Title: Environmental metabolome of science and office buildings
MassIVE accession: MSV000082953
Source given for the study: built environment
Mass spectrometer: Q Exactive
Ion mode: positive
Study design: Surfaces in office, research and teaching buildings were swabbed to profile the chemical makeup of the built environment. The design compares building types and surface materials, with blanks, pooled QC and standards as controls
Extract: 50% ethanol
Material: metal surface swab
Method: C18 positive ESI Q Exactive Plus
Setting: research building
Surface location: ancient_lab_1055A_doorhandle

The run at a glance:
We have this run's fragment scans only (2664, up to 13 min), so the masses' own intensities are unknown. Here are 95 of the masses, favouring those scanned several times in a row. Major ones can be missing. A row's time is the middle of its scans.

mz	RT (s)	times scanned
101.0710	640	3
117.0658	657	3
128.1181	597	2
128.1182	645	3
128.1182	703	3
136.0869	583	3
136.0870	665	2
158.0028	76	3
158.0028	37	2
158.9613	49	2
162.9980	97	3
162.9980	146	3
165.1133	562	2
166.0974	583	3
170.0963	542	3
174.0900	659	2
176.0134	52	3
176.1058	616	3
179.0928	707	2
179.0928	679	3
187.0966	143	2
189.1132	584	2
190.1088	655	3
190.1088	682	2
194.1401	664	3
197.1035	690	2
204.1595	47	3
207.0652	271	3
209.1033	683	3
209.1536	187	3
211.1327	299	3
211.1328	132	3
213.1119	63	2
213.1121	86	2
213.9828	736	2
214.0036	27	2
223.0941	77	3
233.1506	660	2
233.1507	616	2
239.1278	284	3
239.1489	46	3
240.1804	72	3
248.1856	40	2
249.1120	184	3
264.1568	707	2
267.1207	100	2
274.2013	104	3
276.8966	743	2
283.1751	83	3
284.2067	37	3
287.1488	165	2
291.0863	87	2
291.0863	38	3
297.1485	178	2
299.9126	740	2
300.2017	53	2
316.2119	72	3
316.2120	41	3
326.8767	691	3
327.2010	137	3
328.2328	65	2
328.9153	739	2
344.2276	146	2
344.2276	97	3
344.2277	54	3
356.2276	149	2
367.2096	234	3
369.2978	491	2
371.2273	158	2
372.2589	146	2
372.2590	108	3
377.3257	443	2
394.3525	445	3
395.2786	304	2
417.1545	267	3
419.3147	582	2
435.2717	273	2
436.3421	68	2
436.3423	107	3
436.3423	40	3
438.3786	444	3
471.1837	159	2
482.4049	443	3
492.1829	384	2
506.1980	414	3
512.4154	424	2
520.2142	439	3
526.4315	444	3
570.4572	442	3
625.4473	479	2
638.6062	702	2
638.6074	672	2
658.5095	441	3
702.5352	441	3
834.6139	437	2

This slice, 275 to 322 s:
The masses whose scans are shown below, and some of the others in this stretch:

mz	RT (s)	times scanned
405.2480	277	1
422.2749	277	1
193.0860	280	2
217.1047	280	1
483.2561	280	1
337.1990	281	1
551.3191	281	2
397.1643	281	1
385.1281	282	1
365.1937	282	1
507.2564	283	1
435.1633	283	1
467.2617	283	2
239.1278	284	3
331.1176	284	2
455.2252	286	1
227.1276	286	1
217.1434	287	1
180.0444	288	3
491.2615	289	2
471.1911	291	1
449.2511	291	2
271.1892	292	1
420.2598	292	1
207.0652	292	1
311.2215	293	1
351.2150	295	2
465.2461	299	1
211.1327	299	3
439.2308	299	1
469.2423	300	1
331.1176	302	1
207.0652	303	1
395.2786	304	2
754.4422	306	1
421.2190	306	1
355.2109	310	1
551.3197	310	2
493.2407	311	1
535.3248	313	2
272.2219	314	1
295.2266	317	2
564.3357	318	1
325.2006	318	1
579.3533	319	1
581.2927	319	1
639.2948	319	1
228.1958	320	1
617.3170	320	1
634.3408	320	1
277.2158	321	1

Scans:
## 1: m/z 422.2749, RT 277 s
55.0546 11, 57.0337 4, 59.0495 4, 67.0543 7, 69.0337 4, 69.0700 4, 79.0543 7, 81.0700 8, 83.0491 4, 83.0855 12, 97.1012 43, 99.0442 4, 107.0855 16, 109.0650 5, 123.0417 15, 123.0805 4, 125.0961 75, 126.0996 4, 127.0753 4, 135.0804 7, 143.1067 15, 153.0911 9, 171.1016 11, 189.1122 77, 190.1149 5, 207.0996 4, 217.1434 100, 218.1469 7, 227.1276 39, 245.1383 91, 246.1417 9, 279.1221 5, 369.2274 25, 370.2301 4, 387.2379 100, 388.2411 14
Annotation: Best ion formula, uncertain: C20H40NO8+.
Peak assignments:
  55.0546 C4H7+
  67.0543 C5H7+
  69.0337 C4H5O+
  79.0543 C6H7+
  81.0700 C6H9+
  83.0491 C5H7O+
  83.0855 C6H11+
  97.1012 C7H13+
  107.0855 C8H11+
  109.0650 C7H9O+
  125.0961 C8H13O+
  135.0804 C9H11O+
  143.1067 C8H15O2+
  153.0911 C9H13O2+
  171.1016 C9H15O3+
  189.1122 C9H17O4+
  217.1434 C11H21O4+
  227.1276 C12H19O4+
  245.1383 C12H21O5+
  369.2274 C20H33O6+ (2 H2O + NH3 lost)
  387.2379 C20H35O7+ (H2O + NH3 lost)

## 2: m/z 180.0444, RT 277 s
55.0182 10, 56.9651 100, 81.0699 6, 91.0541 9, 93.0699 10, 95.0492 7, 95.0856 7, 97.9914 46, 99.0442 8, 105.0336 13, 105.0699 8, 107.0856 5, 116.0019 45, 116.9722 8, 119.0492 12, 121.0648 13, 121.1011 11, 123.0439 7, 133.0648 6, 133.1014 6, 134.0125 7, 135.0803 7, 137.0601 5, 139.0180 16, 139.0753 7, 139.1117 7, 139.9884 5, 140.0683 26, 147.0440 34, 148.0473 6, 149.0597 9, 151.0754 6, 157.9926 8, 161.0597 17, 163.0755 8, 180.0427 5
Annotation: Probably not a sample metabolite as such: calcium adduct ion, CaC6H10N3O+. This scan alone may not settle the call.

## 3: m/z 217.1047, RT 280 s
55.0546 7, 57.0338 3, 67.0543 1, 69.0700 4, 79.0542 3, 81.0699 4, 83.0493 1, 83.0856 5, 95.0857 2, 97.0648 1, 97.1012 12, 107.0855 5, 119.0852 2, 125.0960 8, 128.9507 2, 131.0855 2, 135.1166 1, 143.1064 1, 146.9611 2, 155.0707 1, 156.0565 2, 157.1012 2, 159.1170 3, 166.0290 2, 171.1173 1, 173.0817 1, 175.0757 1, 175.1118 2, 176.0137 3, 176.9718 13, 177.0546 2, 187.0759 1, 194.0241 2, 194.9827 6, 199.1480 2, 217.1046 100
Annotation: Best ion formula, uncertain: C8H18NaO5+. This scan alone may not settle the call.
Peak assignments:
  55.0546 C4H7+
  57.0338 C3H5O+
  67.0543 C5H7+
  69.0700 C5H9+
  79.0542 C6H7+
  81.0699 C6H9+
  83.0493 C5H7O+
  83.0856 C6H11+
  95.0857 C7H11+
  97.0648 C6H9O+
  97.1012 C7H13+
  107.0855 C8H11+
  125.0960 C8H13O+
  143.1064 C8H15O2+
  217.1046 precursor

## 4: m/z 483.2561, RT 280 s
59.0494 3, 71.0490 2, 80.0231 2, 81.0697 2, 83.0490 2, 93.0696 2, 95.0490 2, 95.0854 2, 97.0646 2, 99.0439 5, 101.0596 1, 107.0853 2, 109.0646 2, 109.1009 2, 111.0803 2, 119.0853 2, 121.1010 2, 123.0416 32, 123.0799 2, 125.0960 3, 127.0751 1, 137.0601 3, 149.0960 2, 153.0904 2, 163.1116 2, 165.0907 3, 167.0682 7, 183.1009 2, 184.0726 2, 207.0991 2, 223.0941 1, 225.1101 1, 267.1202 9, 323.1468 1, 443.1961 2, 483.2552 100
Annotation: Best ion formula, uncertain: C23H40NaO9+.
Peak assignments:
  59.0494 C3H7O+
  71.0490 C4H7O+
  81.0697 C6H9+
  83.0490 C5H7O+
  93.0696 C7H9+
  95.0490 C6H7O+
  95.0854 C7H11+
  97.0646 C6H9O+
  99.0439 C5H7O2+
  101.0596 C5H9O2+
  107.0853 C8H11+
  109.0646 C7H9O+
  109.1009 C8H13+
  111.0803 C7H11O+
  119.0853 C9H11+
  121.1010 C9H13+
  123.0416 C5H8NaO2+
  123.0799 C8H11O+
  125.0960 C8H13O+
  137.0601 C8H9O2+
  149.0960 C10H13O+
  153.0904 C9H13O2+
  163.1116 C11H15O+
  165.0907 C10H13O2+
  167.0682 C7H12NaO3+
  183.1009 C10H15O3+
  207.0991 C10H16NaO3+
  223.0941 C10H16NaO4+
  225.1101 C10H18NaO4+
  267.1202 C12H20NaO5+
  323.1468 C15H24NaO6+
  483.2552 precursor

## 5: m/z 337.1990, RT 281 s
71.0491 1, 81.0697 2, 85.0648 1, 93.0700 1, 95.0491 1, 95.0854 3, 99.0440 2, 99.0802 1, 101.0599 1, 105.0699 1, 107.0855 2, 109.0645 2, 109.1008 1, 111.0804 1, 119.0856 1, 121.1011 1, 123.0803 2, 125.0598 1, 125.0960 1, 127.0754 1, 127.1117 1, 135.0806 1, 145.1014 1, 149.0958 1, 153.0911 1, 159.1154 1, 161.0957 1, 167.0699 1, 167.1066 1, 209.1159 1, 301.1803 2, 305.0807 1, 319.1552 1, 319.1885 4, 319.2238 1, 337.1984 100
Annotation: Mass differences fit H2O to 319.1885. Fragments with one fitting formula: 153.0911 C9H13O2+, 149.0958 C10H13O+, 145.1014 C11H13+, 135.0806 C9H11O+, 127.1117 C8H15O+, 127.0754 C7H11O2+, 125.0960 C8H13O+, 125.0598 C7H9O2+, 123.0803 C8H11O+, 121.1011 C9H13+, 119.0856 C9H11+, 111.0804 C7H11O+, 109.1008 C8H13+, 109.0645 C7H9O+, 107.0855 C8H11+, 105.0699 C8H9+, 101.0599 C5H9O2+, 99.0802 C6H11O+, 99.0440 C5H7O2+, 95.0854 C7H11+, 95.0491 C6H7O+, 93.0700 C7H9+, 85.0648 C5H9O+, 81.0697 C6H9+, 71.0491 C4H7O+. Tentative formulas, best first: C17H30NaO5+ 0.24. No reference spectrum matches.

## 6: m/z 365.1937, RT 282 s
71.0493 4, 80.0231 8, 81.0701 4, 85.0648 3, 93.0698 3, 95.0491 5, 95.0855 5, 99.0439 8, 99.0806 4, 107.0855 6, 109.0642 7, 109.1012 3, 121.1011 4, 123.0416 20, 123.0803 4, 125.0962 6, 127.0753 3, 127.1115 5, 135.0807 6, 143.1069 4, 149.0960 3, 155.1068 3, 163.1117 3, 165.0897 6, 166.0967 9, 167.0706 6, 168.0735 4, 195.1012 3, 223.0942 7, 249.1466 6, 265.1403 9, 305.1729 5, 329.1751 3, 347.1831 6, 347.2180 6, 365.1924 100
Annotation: Best ion formula, uncertain: C18H30NaO6+. This scan alone may not settle the call.
Peak assignments:
  71.0493 C4H7O+
  81.0701 C6H9+
  85.0648 C5H9O+
  93.0698 C7H9+
  95.0491 C6H7O+
  95.0855 C7H11+
  99.0439 C5H7O2+
  99.0806 C6H11O+
  107.0855 C8H11+
  109.0642 C7H9O+
  109.1012 C8H13+
  121.1011 C9H13+
  123.0416 C5H8NaO2+
  123.0803 C8H11O+
  125.0962 C8H13O+
  127.0753 C7H11O2+
  127.1115 C8H15O+
  135.0807 C9H11O+
  143.1069 C8H15O2+
  149.0960 C10H13O+
  155.1068 C9H15O2+
  163.1117 C11H15O+
  167.0706 C9H11O3+
  195.1012 C11H15O3+
  223.0942 C10H16NaO4+
  249.1466 C13H22NaO3+
  265.1403 C13H22NaO4+
  305.1729 C16H26NaO4+ (C2H4O2 lost)
  347.1831 C18H28NaO5+ (H2O lost)
  365.1924 precursor

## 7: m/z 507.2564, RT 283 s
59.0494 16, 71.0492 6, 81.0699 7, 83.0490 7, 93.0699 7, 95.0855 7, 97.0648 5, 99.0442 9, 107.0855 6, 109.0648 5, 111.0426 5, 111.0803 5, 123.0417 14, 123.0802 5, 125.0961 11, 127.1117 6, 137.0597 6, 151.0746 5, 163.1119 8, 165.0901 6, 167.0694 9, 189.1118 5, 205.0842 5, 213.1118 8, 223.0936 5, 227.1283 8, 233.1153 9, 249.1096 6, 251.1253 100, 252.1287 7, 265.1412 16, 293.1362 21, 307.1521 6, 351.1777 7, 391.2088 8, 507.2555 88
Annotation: Ion C25H40NaO9+, likely [M+Na]+ of C25H40O9; structure open.
Peak assignments:
  59.0494 C3H7O+
  71.0492 C4H7O+
  81.0699 C6H9+
  83.0490 C5H7O+
  93.0699 C7H9+
  95.0855 C7H11+
  97.0648 C6H9O+
  99.0442 C5H7O2+
  107.0855 C8H11+
  109.0648 C7H9O+
  111.0803 C7H11O+
  123.0417 C5H8NaO2+
  123.0802 C8H11O+
  125.0961 C8H13O+
  127.1117 C8H15O+
  137.0597 C8H9O2+
  151.0746 C9H11O2+
  163.1119 C11H15O+
  165.0901 C10H13O2+
  167.0694 C9H11O3+
  189.1118 C9H17O4+
  205.0842 C10H14NaO3+
  213.1118 C11H17O4+
  223.0936 C10H16NaO4+
  227.1283 C12H19O4+
  233.1153 C12H18NaO3+
  249.1096 C12H18NaO4+
  251.1253 C12H20NaO4+
  265.1412 C13H22NaO4+
  293.1362 C14H22NaO5+
  307.1521 C15H24NaO5+
  351.1777 C17H28NaO6+
  391.2088 C20H32NaO6+
  507.2555 precursor

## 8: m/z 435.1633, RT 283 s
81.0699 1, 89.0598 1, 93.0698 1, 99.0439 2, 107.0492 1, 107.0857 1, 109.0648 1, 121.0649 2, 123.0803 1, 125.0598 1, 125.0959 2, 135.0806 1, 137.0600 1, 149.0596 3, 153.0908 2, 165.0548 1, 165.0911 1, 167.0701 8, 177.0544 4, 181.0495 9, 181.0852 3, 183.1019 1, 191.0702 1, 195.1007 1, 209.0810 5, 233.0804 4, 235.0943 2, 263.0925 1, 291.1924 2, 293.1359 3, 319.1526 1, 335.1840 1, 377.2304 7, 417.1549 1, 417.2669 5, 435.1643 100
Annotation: Fragments with one fitting formula: 165.0911 C10H13O2+, 137.0600 C8H9O2+, 135.0806 C9H11O+, 125.0959 C8H13O+, 125.0598 C7H9O2+, 123.0803 C8H11O+, 121.0649 C8H9O+, 109.0648 C7H9O+, 107.0857 C8H11+, 107.0492 C7H7O+, 99.0439 C5H7O2+, 93.0698 C7H9+, 89.0598 C4H9O2+, 81.0699 C6H9+. Formula: undetermined. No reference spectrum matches.

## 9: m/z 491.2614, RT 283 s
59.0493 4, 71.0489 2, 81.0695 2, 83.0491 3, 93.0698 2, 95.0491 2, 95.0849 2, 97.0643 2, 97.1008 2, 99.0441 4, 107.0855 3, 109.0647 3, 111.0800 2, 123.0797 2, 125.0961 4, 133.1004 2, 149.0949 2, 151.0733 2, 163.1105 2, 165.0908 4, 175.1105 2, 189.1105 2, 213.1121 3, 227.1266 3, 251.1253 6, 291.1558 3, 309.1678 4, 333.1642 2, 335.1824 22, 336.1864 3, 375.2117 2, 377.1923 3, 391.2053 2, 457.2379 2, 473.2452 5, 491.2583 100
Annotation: Fragments with one fitting formula: 125.0961 C8H13O+, 111.0800 C7H11O+, 109.0647 C7H9O+, 107.0855 C8H11+, 99.0441 C5H7O2+, 97.1008 C7H13+, 97.0643 C6H9O+, 95.0491 C6H7O+, 93.0698 C7H9+, 83.0491 C5H7O+, 81.0695 C6H9+, 71.0489 C4H7O+, 59.0493 C3H7O+. Formula: undetermined. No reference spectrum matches.

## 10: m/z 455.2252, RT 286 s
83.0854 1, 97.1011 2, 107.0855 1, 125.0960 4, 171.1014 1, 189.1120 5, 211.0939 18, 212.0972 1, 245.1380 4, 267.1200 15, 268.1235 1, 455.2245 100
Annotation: Best ion formula, uncertain: C21H36NaO9+.
Peak assignments:
  83.0854 C6H11+
  97.1011 C7H13+
  125.0960 C8H13O+
  189.1120 C9H17O4+
  211.0939 C9H16NaO4+
  245.1380 C12H21O5+
  267.1200 C12H20NaO5+
  455.2245 precursor

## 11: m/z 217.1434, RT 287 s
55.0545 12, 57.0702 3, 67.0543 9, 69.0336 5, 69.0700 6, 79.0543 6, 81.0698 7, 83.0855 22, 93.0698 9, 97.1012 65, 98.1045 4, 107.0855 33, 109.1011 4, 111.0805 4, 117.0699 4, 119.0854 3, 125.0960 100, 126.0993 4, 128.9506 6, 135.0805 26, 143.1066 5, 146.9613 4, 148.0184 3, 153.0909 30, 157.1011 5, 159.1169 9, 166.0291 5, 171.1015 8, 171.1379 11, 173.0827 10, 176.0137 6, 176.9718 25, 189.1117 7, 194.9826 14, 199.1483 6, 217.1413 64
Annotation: [M+H]+ of C11H20O4; best candidate, uncertain: azelaic acid monoethyl ester, CCOC(=O)CCCCCCCC(=O)O.
Possible structures for C11H20O4 [M+H]+ (probability):
  azelaic acid monoethyl ester, CCOC(=O)CCCCCCCC(=O)O, p=52%
  Undecanedioic acid, O=C(O)CCCCCCCCCC(=O)O, p=3%
  none of these, p=45%
Peak assignments:
  55.0545 C4H7+
  67.0543 C5H7+
  69.0336 C4H5O+
  69.0700 C5H9+
  79.0543 C6H7+
  81.0698 C6H9+
  83.0855 C6H11+
  93.0698 C7H9+
  97.1012 C7H13+
  107.0855 C8H11+
  109.1011 C8H13+
  117.0699 C9H9+
  125.0960 C8H13O+ (C3H8O3 lost)
  135.0805 C9H11O+
  143.1066 C8H15O2+ (C3H6O2 lost)
  153.0909 C9H13O2+
  171.1015 C9H15O3+ (C2H6O lost)
  171.1379 C10H19O2+ (CH2O2 lost)
  189.1117 C9H17O4+ (C2H4 lost)
  217.1413 precursor

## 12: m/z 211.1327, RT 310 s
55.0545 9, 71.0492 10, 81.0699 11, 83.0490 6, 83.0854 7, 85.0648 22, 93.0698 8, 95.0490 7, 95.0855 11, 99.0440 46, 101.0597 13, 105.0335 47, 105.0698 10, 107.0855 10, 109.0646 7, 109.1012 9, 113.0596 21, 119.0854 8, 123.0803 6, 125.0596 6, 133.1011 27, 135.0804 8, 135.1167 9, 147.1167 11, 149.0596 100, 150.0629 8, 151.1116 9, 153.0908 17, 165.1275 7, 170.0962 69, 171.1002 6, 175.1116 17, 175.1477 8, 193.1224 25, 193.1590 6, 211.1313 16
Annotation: Ion C12H19O3+, likely [M+H]+ of C12H18O3; structure open.
Peak assignments:
  55.0545 C4H7+
  71.0492 C4H7O+
  81.0699 C6H9+
  83.0490 C5H7O+
  83.0854 C6H11+
  85.0648 C5H9O+
  93.0698 C7H9+
  95.0490 C6H7O+
  95.0855 C7H11+
  99.0440 C5H7O2+
  101.0597 C5H9O2+
  105.0335 C7H5O+
  105.0698 C8H9+
  107.0855 C8H11+
  109.0646 C7H9O+
  109.1012 C8H13+
  113.0596 C6H9O2+ (C6H10O lost)
  119.0854 C9H11+ (C3H8O3 lost)
  123.0803 C8H11O+ (C4H8O2 lost)
  125.0596 C7H9O2+ (C5H10O lost)
  133.1011 C10H13+ (C2H6O3 lost)
  135.0804 C9H11O+ (C3H8O2 lost)
  135.1167 C10H15+ (C2H4O3 lost)
  147.1167 C11H15+ (CH2O2 + H2O lost)
  149.0596 C9H9O2+
  151.1116 C10H15O+ (C2H4O2 lost)
  153.0908 C9H13O2+ (C3H6O lost)
  165.1275 C11H17O+ (CH2O2 lost)
  175.1116 C12H15O+ (2 H2O lost)
  193.1224 C12H17O2+ (H2O lost)
  211.1313 precursor

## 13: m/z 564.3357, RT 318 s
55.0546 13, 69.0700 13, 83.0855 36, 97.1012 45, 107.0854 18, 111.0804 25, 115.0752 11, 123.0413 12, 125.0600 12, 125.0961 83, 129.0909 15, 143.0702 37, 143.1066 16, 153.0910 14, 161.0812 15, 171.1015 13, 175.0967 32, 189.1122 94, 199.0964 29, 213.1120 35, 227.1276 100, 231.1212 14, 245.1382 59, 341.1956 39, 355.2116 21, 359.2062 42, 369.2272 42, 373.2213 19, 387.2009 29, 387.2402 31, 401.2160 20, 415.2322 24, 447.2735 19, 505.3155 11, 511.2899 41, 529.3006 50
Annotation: Best ion formula, uncertain: C27H50NO11+.
Peak assignments:
  55.0546 C4H7+
  69.0700 C5H9+
  83.0855 C6H11+
  97.1012 C7H13+
  107.0854 C8H11+
  111.0804 C7H11O+
  115.0752 C6H11O2+
  125.0600 C7H9O2+
  125.0961 C8H13O+
  129.0909 C7H13O2+
  143.0702 C7H11O3+
  143.1066 C8H15O2+
  153.0910 C9H13O2+
  161.0812 C7H13O4+
  171.1015 C9H15O3+
  175.0967 C8H15O4+
  189.1122 C9H17O4+
  199.0964 C10H15O4+
  213.1120 C11H17O4+
  227.1276 C12H19O4+
  245.1382 C12H21O5+
  341.1956 C18H29O6+
  355.2116 C19H31O6+
  359.2062 C18H31O7+
  369.2272 C20H33O6+
  373.2213 C19H33O7+
  387.2009 C19H31O8+
  401.2160 C20H33O8+
  415.2322 C21H35O8+
  447.2735 C26H39O6+
  511.2899 C27H43O9+ (2 H2O + NH3 lost)
  529.3006 C27H45O10+ (H2O + NH3 lost)

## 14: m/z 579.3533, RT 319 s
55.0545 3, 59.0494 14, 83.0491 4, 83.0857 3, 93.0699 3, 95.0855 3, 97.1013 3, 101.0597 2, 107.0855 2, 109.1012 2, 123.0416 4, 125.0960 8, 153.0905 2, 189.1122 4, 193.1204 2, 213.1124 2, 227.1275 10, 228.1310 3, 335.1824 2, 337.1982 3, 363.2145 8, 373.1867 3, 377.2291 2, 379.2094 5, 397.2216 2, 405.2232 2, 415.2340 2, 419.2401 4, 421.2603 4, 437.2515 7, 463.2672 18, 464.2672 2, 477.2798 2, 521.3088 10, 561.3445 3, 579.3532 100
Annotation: Fragments with one fitting formula: 125.0960 C8H13O+, 109.1012 C8H13+, 107.0855 C8H11+, 101.0597 C5H9O2+, 97.1013 C7H13+, 95.0855 C7H11+, 93.0699 C7H9+, 83.0857 C6H11+, 83.0491 C5H7O+, 59.0494 C3H7O+, 55.0545 C4H7+. Formula: undetermined. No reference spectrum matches.

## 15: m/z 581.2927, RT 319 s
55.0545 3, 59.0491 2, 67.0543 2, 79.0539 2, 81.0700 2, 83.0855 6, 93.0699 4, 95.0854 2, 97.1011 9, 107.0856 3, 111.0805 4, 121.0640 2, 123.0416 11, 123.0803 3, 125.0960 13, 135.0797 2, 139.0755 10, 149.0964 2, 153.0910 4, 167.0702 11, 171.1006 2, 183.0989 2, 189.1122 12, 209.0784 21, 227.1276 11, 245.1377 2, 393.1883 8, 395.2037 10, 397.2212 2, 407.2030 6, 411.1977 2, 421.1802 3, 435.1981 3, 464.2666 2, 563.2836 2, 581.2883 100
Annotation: Fragments with one fitting formula: 153.0910 C9H13O2+, 149.0964 C10H13O+, 139.0755 C8H11O2+, 125.0960 C8H13O+, 123.0803 C8H11O+, 111.0805 C7H11O+, 107.0856 C8H11+, 97.1011 C7H13+, 95.0854 C7H11+, 93.0699 C7H9+, 83.0855 C6H11+, 81.0700 C6H9+, 79.0539 C6H7+, 67.0543 C5H7+, 59.0491 C3H7O+, 55.0545 C4H7+. Tentative formulas, best first: C28H46NaO11+ 0.09. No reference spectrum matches.

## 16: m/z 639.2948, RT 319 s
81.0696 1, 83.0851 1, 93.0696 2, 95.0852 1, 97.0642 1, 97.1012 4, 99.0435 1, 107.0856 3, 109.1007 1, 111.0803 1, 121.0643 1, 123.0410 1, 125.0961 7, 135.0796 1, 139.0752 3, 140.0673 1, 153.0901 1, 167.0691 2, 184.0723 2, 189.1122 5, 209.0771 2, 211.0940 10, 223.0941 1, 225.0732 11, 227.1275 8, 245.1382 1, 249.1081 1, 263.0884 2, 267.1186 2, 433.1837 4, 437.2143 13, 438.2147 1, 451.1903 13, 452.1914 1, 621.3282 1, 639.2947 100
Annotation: Fragments with one fitting formula: 125.0961 C8H13O+, 121.0643 C8H9O+, 111.0803 C7H11O+, 109.1007 C8H13+, 107.0856 C8H11+, 97.1012 C7H13+, 95.0852 C7H11+, 93.0696 C7H9+, 83.0851 C6H11+, 81.0696 C6H9+. Formula: undetermined. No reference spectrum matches.

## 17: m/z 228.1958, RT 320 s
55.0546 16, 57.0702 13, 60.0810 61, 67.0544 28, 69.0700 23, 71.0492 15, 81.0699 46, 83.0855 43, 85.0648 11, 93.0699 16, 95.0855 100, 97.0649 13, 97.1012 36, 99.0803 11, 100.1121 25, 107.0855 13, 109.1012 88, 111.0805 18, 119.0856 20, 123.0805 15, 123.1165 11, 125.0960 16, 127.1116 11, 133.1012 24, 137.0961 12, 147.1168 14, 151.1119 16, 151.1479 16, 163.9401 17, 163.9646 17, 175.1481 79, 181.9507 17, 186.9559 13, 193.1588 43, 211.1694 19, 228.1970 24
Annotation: The ion is C13H26NO2+.
Peak assignments:
  55.0546 C4H7+
  57.0702 C4H9+
  60.0810 C3H10N+
  67.0544 C5H7+
  69.0700 C5H9+
  71.0492 C4H7O+
  81.0699 C6H9+
  83.0855 C6H11+
  85.0648 C5H9O+
  93.0699 C7H9+
  95.0855 C7H11+
  97.0649 C6H9O+
  97.1012 C7H13+
  99.0803 C6H11O+
  100.1121 C6H14N+
  107.0855 C8H11+
  109.1012 C8H13+
  111.0805 C7H11O+
  119.0856 C9H11+
  123.0805 C8H11O+
  123.1165 C9H15+
  125.0960 C8H13O+
  127.1116 C8H15O+
  133.1012 C10H13+
  147.1168 C11H15+
  151.1119 C10H15O+
  151.1479 C11H19+ (C2H7NO2 lost)
  175.1481 C13H19+ (2 H2O + NH3 lost)
  193.1588 C13H21O+ (H2O + NH3 lost)
  211.1694 C13H23O2+ (NH3 lost)
  228.1970 precursor

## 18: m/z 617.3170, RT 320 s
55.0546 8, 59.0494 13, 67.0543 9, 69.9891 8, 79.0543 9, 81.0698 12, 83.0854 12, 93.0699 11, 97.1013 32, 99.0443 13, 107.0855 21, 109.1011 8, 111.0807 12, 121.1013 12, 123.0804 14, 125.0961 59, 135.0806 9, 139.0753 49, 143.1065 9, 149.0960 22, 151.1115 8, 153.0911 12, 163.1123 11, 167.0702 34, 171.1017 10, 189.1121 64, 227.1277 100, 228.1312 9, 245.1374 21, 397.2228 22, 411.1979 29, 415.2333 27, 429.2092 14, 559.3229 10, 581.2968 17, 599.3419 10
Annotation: Best ion formula, uncertain: C30H49O13+.
Peak assignments:
  55.0546 C4H7+
  59.0494 C3H7O+
  67.0543 C5H7+
  79.0543 C6H7+
  81.0698 C6H9+
  83.0854 C6H11+
  93.0699 C7H9+
  97.1013 C7H13+
  99.0443 C5H7O2+
  107.0855 C8H11+
  109.1011 C8H13+
  111.0807 C7H11O+
  121.1013 C9H13+
  123.0804 C8H11O+
  125.0961 C8H13O+
  135.0806 C9H11O+
  139.0753 C8H11O2+
  143.1065 C8H15O2+
  149.0960 C10H13O+
  151.1115 C10H15O+
  153.0911 C9H13O2+
  163.1123 C11H15O+
  167.0702 C9H11O3+
  171.1017 C9H15O3+
  189.1121 C9H17O4+
  227.1277 C12H19O4+
  245.1374 C12H21O5+
  397.2228 C21H33O7+
  415.2333 C21H35O8+
  581.2968 C30H45O11+ (2 H2O lost)

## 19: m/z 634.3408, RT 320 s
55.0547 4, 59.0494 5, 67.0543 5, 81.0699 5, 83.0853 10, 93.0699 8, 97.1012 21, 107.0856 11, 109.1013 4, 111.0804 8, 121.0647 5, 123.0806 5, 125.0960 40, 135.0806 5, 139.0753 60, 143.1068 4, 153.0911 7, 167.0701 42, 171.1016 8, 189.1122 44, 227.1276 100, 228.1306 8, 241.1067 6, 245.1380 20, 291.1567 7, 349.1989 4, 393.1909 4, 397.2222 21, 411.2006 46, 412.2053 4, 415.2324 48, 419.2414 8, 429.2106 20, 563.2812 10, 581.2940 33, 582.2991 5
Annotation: Best ion formula, uncertain: C30H52NO13+.
Peak assignments:
  55.0547 C4H7+
  59.0494 C3H7O+
  67.0543 C5H7+
  81.0699 C6H9+
  83.0853 C6H11+
  93.0699 C7H9+
  97.1012 C7H13+
  107.0856 C8H11+
  109.1013 C8H13+
  111.0804 C7H11O+
  121.0647 C8H9O+
  123.0806 C8H11O+
  125.0960 C8H13O+
  135.0806 C9H11O+
  139.0753 C8H11O2+
  143.1068 C8H15O2+
  153.0911 C9H13O2+
  167.0701 C9H11O3+
  171.1016 C9H15O3+
  189.1122 C9H17O4+
  227.1276 C12H19O4+
  241.1067 C12H17O5+
  245.1380 C12H21O5+
  397.2222 C21H33O7+
  411.2006 C21H31O8+
  415.2324 C21H35O8+
  429.2106 C21H33O9+
  581.2940 C30H45O11+ (2 H2O + NH3 lost)

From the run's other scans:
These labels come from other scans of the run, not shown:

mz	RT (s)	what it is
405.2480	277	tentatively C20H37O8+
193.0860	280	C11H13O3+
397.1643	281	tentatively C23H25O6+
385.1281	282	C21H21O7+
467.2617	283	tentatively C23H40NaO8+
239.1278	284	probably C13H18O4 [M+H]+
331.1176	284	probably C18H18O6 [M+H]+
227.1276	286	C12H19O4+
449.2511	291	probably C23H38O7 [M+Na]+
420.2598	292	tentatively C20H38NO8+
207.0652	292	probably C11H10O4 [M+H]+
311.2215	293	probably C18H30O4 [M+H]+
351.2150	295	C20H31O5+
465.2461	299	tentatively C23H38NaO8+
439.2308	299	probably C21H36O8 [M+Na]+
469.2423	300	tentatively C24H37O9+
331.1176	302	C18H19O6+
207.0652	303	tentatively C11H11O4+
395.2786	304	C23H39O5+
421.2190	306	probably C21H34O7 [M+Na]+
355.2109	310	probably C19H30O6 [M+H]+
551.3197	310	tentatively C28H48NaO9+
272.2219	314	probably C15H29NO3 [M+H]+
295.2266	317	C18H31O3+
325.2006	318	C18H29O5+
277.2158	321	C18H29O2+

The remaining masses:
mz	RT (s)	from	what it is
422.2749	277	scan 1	tentatively C20H40NO8+
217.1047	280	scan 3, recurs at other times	tentatively C8H18NaO5+ (perhaps background, or a peak's tail)
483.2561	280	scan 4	tentatively C23H40NaO9+
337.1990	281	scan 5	unlabelled
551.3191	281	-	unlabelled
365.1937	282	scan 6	tentatively C18H30NaO6+
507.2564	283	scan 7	probably C25H40O9 [M+Na]+
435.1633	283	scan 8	unlabelled
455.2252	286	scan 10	tentatively C21H36NaO9+
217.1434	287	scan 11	tentatively azelaic acid monoethyl ester, C11H20O4 [M+H]+
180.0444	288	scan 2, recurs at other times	probably a calcium adduct ion (perhaps background, or a peak's tail)
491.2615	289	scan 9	unlabelled
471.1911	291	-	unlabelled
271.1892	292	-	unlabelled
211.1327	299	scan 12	probably C12H18O3 [M+H]+
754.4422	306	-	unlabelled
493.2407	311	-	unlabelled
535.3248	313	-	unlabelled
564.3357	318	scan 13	tentatively C27H50NO11+
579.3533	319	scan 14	unlabelled
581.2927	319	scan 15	unlabelled
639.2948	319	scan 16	unlabelled
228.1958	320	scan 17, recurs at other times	C13H26NO2+ (perhaps background, or a peak's tail)
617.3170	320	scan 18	tentatively C30H49O13+
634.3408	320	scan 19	tentatively C30H52NO13+